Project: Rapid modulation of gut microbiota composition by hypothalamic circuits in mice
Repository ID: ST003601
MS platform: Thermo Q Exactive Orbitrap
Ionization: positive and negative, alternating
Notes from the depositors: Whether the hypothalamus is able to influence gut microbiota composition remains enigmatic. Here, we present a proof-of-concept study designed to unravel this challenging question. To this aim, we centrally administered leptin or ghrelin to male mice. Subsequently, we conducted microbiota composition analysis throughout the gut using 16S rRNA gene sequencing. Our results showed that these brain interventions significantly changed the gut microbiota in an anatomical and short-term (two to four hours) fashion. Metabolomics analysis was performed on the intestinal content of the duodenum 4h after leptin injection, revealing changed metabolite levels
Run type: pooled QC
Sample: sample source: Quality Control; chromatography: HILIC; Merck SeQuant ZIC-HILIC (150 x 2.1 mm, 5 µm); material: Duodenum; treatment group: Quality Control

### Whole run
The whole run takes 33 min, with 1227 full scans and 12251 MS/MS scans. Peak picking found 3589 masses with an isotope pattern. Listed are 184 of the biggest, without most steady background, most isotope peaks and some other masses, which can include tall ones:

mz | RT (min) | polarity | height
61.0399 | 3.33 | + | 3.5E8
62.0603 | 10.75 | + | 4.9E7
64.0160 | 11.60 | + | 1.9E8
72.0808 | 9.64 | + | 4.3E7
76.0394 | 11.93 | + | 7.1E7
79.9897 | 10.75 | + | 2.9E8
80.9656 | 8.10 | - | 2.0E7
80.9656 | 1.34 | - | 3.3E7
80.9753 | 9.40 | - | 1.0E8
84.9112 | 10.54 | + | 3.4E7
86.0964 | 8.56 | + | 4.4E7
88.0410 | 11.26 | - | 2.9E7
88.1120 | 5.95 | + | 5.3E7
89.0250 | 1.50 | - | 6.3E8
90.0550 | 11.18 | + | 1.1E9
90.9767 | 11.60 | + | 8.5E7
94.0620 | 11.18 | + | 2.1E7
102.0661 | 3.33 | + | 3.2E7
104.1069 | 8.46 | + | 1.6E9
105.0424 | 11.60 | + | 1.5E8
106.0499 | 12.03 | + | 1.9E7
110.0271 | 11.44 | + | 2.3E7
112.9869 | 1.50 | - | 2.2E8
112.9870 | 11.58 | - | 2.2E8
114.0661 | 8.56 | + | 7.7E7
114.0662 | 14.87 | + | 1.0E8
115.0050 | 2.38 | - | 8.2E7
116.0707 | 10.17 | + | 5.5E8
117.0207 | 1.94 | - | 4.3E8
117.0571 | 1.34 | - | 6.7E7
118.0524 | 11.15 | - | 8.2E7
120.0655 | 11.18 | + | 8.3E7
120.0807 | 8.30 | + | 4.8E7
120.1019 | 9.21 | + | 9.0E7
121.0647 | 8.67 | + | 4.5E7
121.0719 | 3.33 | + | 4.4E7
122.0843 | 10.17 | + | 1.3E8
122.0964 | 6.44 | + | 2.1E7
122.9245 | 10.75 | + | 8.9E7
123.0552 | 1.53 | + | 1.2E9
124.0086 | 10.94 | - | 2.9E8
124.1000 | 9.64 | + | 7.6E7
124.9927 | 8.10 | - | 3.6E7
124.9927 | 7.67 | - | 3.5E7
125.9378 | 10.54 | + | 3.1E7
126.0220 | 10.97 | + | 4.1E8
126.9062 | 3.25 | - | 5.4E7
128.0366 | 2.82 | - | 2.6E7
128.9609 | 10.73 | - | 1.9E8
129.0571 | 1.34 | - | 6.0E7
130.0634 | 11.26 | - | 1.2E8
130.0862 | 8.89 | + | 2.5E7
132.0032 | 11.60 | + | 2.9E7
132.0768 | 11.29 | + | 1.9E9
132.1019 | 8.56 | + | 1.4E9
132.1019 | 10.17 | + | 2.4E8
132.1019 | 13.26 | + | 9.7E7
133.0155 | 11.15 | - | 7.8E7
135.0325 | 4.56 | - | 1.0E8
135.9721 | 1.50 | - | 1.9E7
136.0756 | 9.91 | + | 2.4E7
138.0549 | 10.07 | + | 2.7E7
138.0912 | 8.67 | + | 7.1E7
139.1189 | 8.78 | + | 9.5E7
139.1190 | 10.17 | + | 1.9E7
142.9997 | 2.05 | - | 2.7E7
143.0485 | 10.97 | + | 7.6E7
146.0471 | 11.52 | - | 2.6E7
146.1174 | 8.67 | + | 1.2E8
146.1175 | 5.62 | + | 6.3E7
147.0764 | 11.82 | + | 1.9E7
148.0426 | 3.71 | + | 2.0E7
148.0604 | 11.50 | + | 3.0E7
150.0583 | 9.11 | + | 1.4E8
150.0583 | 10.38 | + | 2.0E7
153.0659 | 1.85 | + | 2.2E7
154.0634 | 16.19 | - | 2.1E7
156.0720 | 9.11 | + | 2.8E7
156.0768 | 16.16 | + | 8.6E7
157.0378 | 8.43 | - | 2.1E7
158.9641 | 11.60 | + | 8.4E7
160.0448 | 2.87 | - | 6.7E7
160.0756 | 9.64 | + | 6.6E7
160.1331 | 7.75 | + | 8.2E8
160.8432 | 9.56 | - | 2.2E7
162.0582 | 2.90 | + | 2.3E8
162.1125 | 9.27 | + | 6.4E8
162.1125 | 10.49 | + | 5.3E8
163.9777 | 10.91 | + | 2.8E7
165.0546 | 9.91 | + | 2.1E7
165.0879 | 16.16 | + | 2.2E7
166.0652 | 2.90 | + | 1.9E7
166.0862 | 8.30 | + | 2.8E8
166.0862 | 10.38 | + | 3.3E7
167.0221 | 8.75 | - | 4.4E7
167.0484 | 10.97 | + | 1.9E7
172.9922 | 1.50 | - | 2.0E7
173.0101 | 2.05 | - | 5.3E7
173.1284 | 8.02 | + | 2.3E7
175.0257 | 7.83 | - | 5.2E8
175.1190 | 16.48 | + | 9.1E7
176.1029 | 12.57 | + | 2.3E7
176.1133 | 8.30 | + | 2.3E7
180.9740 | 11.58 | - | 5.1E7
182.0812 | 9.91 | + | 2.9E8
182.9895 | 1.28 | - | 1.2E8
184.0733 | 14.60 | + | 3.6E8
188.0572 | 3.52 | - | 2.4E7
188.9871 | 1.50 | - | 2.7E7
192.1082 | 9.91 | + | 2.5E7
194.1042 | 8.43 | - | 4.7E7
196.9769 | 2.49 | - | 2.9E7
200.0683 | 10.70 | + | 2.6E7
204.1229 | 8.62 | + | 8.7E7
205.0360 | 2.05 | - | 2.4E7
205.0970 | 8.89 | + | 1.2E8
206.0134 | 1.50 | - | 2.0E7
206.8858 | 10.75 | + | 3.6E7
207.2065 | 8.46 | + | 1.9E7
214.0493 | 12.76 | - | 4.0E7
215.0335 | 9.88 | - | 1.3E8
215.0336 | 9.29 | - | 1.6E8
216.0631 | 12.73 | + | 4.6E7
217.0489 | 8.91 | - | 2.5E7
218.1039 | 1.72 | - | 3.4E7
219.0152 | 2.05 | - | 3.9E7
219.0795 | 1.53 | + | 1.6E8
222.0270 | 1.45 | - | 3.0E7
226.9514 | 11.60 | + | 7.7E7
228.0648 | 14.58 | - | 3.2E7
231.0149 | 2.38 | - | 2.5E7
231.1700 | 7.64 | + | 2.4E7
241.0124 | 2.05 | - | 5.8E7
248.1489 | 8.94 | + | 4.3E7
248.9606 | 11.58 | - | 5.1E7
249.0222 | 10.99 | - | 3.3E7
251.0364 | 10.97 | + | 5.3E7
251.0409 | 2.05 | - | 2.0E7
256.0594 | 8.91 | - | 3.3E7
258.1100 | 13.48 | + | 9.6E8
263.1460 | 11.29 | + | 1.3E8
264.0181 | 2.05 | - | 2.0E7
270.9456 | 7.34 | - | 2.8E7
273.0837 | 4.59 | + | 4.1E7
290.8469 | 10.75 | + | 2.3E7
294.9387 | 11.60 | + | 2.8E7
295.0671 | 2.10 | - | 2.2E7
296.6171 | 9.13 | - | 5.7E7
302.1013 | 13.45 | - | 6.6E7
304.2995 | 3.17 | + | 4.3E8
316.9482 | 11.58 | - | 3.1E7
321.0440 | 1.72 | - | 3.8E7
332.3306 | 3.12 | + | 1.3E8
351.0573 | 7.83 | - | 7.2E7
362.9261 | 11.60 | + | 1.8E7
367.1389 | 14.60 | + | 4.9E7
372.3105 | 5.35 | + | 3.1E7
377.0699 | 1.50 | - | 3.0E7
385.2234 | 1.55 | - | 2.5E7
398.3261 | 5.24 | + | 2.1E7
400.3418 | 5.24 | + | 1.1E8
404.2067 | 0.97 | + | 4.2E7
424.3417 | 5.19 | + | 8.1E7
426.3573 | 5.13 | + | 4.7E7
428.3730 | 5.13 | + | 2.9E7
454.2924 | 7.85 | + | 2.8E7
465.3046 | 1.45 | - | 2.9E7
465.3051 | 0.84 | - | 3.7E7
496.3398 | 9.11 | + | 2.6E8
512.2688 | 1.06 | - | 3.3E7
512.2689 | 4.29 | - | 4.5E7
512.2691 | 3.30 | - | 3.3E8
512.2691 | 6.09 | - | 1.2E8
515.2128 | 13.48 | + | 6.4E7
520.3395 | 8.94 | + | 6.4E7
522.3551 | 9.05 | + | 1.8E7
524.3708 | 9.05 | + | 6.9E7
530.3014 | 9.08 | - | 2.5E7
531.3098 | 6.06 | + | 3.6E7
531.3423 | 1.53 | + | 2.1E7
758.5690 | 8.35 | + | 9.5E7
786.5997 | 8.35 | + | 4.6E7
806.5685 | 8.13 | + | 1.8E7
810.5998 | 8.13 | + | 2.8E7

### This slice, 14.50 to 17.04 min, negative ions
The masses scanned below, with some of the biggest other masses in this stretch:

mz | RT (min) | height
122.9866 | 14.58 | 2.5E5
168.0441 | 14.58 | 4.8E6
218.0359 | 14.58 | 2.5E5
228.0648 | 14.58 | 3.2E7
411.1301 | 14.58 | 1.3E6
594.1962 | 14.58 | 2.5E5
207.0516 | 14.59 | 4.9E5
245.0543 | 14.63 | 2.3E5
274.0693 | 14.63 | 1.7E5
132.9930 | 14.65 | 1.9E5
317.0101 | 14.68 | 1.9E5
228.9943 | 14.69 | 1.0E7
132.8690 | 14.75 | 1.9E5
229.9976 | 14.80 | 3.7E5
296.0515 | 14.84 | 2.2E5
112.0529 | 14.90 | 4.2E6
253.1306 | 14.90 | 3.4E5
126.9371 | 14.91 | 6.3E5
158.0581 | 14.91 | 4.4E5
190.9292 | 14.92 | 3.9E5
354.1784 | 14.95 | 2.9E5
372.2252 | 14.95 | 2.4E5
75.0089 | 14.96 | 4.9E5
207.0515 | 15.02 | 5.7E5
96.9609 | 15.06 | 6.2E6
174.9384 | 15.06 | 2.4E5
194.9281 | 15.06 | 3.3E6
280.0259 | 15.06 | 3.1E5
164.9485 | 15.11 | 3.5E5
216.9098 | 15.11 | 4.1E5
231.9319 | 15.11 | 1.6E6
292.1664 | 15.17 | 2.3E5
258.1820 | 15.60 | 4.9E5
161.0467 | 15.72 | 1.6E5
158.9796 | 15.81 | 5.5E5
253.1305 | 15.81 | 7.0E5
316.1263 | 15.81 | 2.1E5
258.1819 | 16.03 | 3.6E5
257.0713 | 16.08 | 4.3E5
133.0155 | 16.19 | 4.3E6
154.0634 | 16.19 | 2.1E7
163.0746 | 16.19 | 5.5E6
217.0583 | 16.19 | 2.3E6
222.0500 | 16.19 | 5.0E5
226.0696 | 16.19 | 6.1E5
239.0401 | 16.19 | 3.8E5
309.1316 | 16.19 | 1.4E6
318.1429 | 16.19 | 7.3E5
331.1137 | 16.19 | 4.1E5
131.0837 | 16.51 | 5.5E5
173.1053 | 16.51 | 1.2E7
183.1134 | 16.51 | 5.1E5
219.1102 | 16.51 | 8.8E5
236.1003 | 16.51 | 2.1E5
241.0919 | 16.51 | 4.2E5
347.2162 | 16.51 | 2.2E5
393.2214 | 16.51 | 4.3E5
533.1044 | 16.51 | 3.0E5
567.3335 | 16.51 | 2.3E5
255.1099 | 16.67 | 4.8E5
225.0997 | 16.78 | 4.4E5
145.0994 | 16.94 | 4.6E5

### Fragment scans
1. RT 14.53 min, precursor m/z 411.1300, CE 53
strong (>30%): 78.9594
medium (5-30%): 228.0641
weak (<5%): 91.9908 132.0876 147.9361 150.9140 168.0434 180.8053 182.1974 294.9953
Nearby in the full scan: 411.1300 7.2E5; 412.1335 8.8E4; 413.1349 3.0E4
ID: Tentative formulas, best first: C11H29N2O10P2-, score 0.25. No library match.

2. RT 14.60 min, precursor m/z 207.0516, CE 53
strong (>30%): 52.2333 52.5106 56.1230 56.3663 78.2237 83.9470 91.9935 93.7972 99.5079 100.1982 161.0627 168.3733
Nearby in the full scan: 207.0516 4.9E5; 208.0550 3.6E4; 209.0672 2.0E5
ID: Tentative composition C7H11O7-. A better scan would help confirm this. Some main peaks are unassigned, so the spectrum may be mixed.

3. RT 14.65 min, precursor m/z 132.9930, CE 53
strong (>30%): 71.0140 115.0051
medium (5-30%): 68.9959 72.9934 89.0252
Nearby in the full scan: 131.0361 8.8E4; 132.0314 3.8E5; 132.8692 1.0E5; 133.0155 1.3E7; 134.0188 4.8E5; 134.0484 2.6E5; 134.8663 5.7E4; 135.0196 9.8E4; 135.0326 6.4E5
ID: Low-mass fragments fit 71.0140 C3H3O2-. No confident formula. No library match. The spectrum may be mixed.

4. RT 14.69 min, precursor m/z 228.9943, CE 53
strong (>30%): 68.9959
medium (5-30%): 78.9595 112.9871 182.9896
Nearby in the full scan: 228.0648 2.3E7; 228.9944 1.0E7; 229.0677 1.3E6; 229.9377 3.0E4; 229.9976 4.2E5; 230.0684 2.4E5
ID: Tentative composition C4H3F6O4-. Estimated probability 0.84.
Fragment ions: 68.9959 = CF3- (loss of C3H3F3O4) | 182.9896 = C3HF6O2- (loss of CH2O2)

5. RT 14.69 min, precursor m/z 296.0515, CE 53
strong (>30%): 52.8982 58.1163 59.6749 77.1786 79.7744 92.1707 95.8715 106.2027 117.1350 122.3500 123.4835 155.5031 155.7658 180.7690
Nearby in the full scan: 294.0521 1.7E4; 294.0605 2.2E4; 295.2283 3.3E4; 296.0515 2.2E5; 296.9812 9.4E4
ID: Tentative composition C7H16NNaO8P-. Another ion of the same compound would help confirm this. Some main peaks are unassigned, so the spectrum may be mixed.

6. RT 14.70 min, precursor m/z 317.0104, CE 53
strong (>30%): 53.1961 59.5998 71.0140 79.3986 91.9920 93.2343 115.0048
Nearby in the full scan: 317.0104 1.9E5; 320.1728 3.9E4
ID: Tentative composition C12H11Cl2N2O4-. A better scan would help confirm this.

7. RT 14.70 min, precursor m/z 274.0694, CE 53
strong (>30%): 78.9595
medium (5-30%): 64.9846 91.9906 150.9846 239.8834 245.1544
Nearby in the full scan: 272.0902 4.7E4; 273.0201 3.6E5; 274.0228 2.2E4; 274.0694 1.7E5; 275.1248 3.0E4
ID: Tentative composition C7H17NO8P-. A better scan would help confirm this. Estimated probability 0.76.
Fragment ions: 78.9595 = O3P- (loss of C7H17NO5)

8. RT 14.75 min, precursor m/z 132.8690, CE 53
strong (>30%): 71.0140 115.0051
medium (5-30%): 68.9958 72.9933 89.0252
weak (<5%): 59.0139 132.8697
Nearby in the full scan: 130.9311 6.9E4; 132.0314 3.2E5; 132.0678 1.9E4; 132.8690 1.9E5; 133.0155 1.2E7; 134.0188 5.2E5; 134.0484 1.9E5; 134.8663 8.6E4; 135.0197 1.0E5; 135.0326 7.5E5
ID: No confident formula. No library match. The spectrum may be mixed.

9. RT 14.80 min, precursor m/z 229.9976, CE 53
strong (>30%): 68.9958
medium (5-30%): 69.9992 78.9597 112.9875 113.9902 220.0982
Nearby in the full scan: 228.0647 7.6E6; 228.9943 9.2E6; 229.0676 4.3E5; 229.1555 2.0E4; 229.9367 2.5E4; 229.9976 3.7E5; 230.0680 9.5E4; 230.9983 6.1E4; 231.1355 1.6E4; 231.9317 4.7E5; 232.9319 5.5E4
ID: Tentative composition C4H3F6O4-. What was isolated is the M+1 isotope of that ion. Estimated probability 0.86.

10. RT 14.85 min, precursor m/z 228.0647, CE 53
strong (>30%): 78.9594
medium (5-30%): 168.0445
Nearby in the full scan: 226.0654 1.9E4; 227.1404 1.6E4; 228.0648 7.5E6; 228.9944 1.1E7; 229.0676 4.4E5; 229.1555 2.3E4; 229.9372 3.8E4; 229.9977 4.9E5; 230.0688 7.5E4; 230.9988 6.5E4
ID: Likely Phosphocholine, C[N+](C)(C)CCOP(=O)([O-])O (C5H14NO4P, [M+HCOO]-). Estimated probability 0.86.
Ranked candidates: 0.86 Phosphocholine, C[N+](C)(C)CCOP(=O)([O-])O as [M+HCOO]- | 0.03 Demanyl phosphate, CN(C)CCOP(=O)(O)O as [M+CH3COO]- | 0.11 other
Fragment ions: 78.9594 = O3P- metaphosphate

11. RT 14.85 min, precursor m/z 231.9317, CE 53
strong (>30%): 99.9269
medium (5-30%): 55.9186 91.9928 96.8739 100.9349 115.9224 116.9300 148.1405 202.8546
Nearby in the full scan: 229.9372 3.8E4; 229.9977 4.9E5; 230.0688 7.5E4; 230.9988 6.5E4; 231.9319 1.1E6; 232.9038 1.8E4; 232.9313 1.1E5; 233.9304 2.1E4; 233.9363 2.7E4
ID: Likely inorganic or metal-containing ion. Estimated probability 0.80.

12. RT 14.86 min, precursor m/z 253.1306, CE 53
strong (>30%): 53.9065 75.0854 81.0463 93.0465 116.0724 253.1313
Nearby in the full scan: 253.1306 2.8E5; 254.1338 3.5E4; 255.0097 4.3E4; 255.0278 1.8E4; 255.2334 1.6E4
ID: Tentative composition C11H17N4O3-. Estimated probability 0.69. Likely class: Carboxylic acids and derivatives.
Fragment ions: 81.0463 = C4H5N2- (loss of C7H12N2O3) | 93.0465 = C5H5N2- (loss of C6H12N2O3) | 116.0724 = C5H10NO2- (loss of C6H7N3O) | 253.1313 = precursor

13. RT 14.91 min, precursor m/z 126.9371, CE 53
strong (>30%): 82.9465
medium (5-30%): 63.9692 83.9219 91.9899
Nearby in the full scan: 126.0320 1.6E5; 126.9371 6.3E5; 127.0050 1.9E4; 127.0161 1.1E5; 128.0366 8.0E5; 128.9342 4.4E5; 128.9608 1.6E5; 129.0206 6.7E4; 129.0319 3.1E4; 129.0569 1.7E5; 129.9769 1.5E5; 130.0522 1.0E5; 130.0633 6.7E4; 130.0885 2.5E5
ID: Likely inorganic or metal-containing ion. Estimated probability 0.65.

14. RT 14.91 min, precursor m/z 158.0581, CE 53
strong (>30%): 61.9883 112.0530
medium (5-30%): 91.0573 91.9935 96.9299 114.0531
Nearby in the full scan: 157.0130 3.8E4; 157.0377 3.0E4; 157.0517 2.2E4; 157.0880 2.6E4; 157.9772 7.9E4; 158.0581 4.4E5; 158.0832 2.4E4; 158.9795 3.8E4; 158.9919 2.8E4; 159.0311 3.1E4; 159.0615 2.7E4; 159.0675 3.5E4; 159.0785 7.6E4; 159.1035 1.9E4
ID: Tentative composition C3H13NO4P-.

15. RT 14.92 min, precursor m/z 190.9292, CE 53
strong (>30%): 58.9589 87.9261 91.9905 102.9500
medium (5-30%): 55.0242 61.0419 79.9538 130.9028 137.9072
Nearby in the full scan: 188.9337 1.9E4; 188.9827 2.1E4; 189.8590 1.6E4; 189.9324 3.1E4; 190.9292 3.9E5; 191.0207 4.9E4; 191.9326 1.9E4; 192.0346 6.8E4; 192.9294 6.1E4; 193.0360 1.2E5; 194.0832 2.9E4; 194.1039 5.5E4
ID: Likely inorganic or metal-containing ion. Estimated probability 0.80.

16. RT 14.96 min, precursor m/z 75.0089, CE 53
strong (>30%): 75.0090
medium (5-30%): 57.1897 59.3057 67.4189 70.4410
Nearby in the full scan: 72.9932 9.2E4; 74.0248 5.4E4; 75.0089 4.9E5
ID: Tentative composition C2H3O3-. May be an in-source fragment.

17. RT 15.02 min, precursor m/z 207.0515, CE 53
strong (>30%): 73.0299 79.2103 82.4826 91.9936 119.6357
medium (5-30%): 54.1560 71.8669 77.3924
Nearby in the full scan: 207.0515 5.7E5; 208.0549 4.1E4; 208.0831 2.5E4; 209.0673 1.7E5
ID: Ion formula C7H11O7-; adduct and structure open. A better scan would help confirm this. Some main peaks are unassigned, so the spectrum may be mixed.

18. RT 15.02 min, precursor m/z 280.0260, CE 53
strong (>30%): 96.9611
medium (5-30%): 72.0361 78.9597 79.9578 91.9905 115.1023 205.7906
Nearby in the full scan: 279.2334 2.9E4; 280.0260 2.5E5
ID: Likely inorganic or metal-containing ion. Estimated probability 0.80.

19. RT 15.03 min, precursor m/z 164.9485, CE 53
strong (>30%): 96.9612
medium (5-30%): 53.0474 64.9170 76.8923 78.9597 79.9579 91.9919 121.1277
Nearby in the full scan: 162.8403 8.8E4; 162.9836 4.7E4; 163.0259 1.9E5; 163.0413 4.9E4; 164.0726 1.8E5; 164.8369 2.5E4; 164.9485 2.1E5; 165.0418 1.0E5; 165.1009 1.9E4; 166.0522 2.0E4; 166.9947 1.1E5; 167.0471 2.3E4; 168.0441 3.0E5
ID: Likely inorganic or metal-containing ion. Estimated probability 0.80.

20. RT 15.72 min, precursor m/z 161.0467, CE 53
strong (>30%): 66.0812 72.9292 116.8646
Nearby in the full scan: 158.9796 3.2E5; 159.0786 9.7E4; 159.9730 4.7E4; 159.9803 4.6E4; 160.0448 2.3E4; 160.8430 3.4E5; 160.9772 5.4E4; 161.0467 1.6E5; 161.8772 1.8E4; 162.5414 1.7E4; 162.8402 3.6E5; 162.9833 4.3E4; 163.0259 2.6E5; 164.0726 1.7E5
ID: Tentative composition C7H5N4O-. Another ion of the same compound would help confirm this. Some main peaks are unassigned, so the spectrum may be mixed. The spectrum may be mixed.

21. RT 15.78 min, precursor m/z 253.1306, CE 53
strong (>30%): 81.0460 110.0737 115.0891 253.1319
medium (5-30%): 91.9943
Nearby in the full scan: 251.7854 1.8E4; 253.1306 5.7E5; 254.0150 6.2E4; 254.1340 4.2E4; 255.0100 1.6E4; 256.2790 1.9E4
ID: C11H17N4O3-; most likely C11H18N4O3 as [M-H]-. No structure assigned. Estimated probability 1.00. Likely class: Carboxylic acids and derivatives.
Ranked candidates for C11H18N4O3 [M-H]-: 0.48 valylhistidine, CC(C)C(N)C(=O)NC(Cc1cnc[nH]1)C(=O)O | 0.52 other
Fragment ions: 81.0460 = C4H5N2- (loss of C7H12N2O3) | 253.1319 = precursor

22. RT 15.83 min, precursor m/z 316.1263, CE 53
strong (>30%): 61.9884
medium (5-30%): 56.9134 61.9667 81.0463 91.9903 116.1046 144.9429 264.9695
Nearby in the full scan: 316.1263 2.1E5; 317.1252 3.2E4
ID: Appears at about the same time as scan 21, and together they fit one molecule, C11H18N4O3, as [M-H]- there and [M+NO3]- here. From this scan alone: Low-mass fragments fit 81.0463 C4H5N2-. Tentative formulas, best first: C11H18N5O6-, score 0.29. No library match.

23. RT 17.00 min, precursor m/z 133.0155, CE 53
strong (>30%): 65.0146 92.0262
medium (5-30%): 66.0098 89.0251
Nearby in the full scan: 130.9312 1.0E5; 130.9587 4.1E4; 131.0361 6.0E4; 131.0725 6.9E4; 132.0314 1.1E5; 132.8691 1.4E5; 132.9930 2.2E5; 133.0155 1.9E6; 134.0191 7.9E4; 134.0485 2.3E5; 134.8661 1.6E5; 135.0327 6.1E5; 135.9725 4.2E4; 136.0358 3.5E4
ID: Tentative composition C5HN4O-. Some main peaks are unassigned, so the spectrum may be mixed.

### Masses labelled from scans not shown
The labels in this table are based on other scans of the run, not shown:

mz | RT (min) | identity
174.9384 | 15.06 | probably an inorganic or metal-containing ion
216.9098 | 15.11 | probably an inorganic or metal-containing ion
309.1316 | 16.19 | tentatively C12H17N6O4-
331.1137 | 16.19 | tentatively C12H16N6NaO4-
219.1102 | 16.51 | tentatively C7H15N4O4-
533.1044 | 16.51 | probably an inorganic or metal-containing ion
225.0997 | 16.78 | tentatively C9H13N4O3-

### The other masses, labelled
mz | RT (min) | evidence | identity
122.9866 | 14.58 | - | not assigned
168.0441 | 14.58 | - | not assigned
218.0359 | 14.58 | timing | probably [M+Cl]- of the molecule that gives 228.0648 (likely Phosphocholine)
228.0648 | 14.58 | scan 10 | likely Phosphocholine, C5H14NO4P [M+HCOO]-
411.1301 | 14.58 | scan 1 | not assigned
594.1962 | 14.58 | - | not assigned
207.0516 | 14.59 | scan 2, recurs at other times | tentatively C7H11O7- (the spectrum may be mixed) (perhaps background, or a peak's tail)
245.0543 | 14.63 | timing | probably [M+NO3]- of the molecule that gives 228.0648 (likely Phosphocholine)
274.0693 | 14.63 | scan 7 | tentatively C7H17NO8P-
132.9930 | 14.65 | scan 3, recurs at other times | not assigned (perhaps background, or a peak's tail)
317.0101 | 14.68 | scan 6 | tentatively C12H11Cl2N2O4-
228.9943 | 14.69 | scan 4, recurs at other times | tentatively C4H3F6O4- (perhaps background, or a peak's tail)
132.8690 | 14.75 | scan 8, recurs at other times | not assigned (perhaps background, or a peak's tail)
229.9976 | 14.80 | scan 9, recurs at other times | perhaps an isotope peak of C4H3F6O4- (perhaps background, or a peak's tail)
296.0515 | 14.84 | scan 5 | tentatively C7H16NNaO8P- (the spectrum may be mixed)
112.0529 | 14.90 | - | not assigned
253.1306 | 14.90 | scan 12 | tentatively C11H17N4O3-
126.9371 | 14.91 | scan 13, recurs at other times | probably an inorganic or metal-containing ion (perhaps background, or a peak's tail)
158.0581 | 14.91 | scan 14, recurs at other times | tentatively C3H13NO4P- (perhaps background, or a peak's tail)
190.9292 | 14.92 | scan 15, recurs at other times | probably an inorganic or metal-containing ion (perhaps background, or a peak's tail)
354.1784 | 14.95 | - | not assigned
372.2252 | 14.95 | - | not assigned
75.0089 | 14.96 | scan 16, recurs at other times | tentatively C2H3O3- (perhaps background, or a peak's tail)
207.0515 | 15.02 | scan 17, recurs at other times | probably C7H11O7- (the spectrum may be mixed) (perhaps background, or a peak's tail)
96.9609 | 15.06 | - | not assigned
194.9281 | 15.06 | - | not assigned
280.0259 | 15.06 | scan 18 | probably an inorganic or metal-containing ion
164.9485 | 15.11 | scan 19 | probably an inorganic or metal-containing ion
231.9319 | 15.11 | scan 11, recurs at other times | probably an inorganic or metal-containing ion (perhaps background, or a peak's tail)
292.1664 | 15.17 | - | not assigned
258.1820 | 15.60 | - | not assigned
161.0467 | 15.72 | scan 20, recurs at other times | tentatively C7H5N4O- (the spectrum may be mixed) (perhaps background, or a peak's tail)
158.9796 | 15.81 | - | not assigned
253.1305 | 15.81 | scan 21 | probably C11H18N4O3 [M-H]-
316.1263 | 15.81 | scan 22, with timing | probably [M+NO3]- of the molecule that gives 253.1305 (C11H18N4O3)
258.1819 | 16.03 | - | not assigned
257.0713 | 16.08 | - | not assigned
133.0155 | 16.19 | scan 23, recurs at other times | tentatively C5HN4O- (the spectrum may be mixed) (perhaps background, or a peak's tail)
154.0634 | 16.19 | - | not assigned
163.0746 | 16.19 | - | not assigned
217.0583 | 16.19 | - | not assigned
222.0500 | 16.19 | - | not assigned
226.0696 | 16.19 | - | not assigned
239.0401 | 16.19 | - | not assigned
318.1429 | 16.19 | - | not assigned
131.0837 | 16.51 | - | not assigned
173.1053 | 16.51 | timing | probably [M-H]- of the molecule that gives 219.1102 (tentatively C6H14N4O2)
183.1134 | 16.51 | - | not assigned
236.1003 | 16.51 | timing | probably [M+NO3]- of the molecule that gives 219.1102 (tentatively C6H14N4O2)
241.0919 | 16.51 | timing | probably [M-H+HCOONa]- of the molecule that gives 219.1102 (tentatively C6H14N4O2)
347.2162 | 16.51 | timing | probably [2M-H]- of the molecule that gives 219.1102 (tentatively C6H14N4O2)
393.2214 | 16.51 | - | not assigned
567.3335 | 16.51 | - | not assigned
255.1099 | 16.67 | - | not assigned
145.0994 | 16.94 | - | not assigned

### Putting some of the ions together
- At 14.58 min, 3 masses probably come from one molecule, likely Phosphocholine (C5H14NO4P): 228.0648 [M+HCOO]-, 218.0359 [M+Cl]- and 245.0543 [M+NO3]-.
- At 15.81 min, 2 masses probably come from one molecule, C11H18N4O3: 253.1305 [M-H]- and 316.1263 [M+NO3]-.
- At 16.51 min, 5 masses probably come from one molecule, C6H14N4O2: 219.1102 [M+HCOO]-, 173.1053 [M-H]-, 236.1003 [M+NO3]-, 241.0919 [M-H+HCOONa]- and 347.2162 [2M-H]-.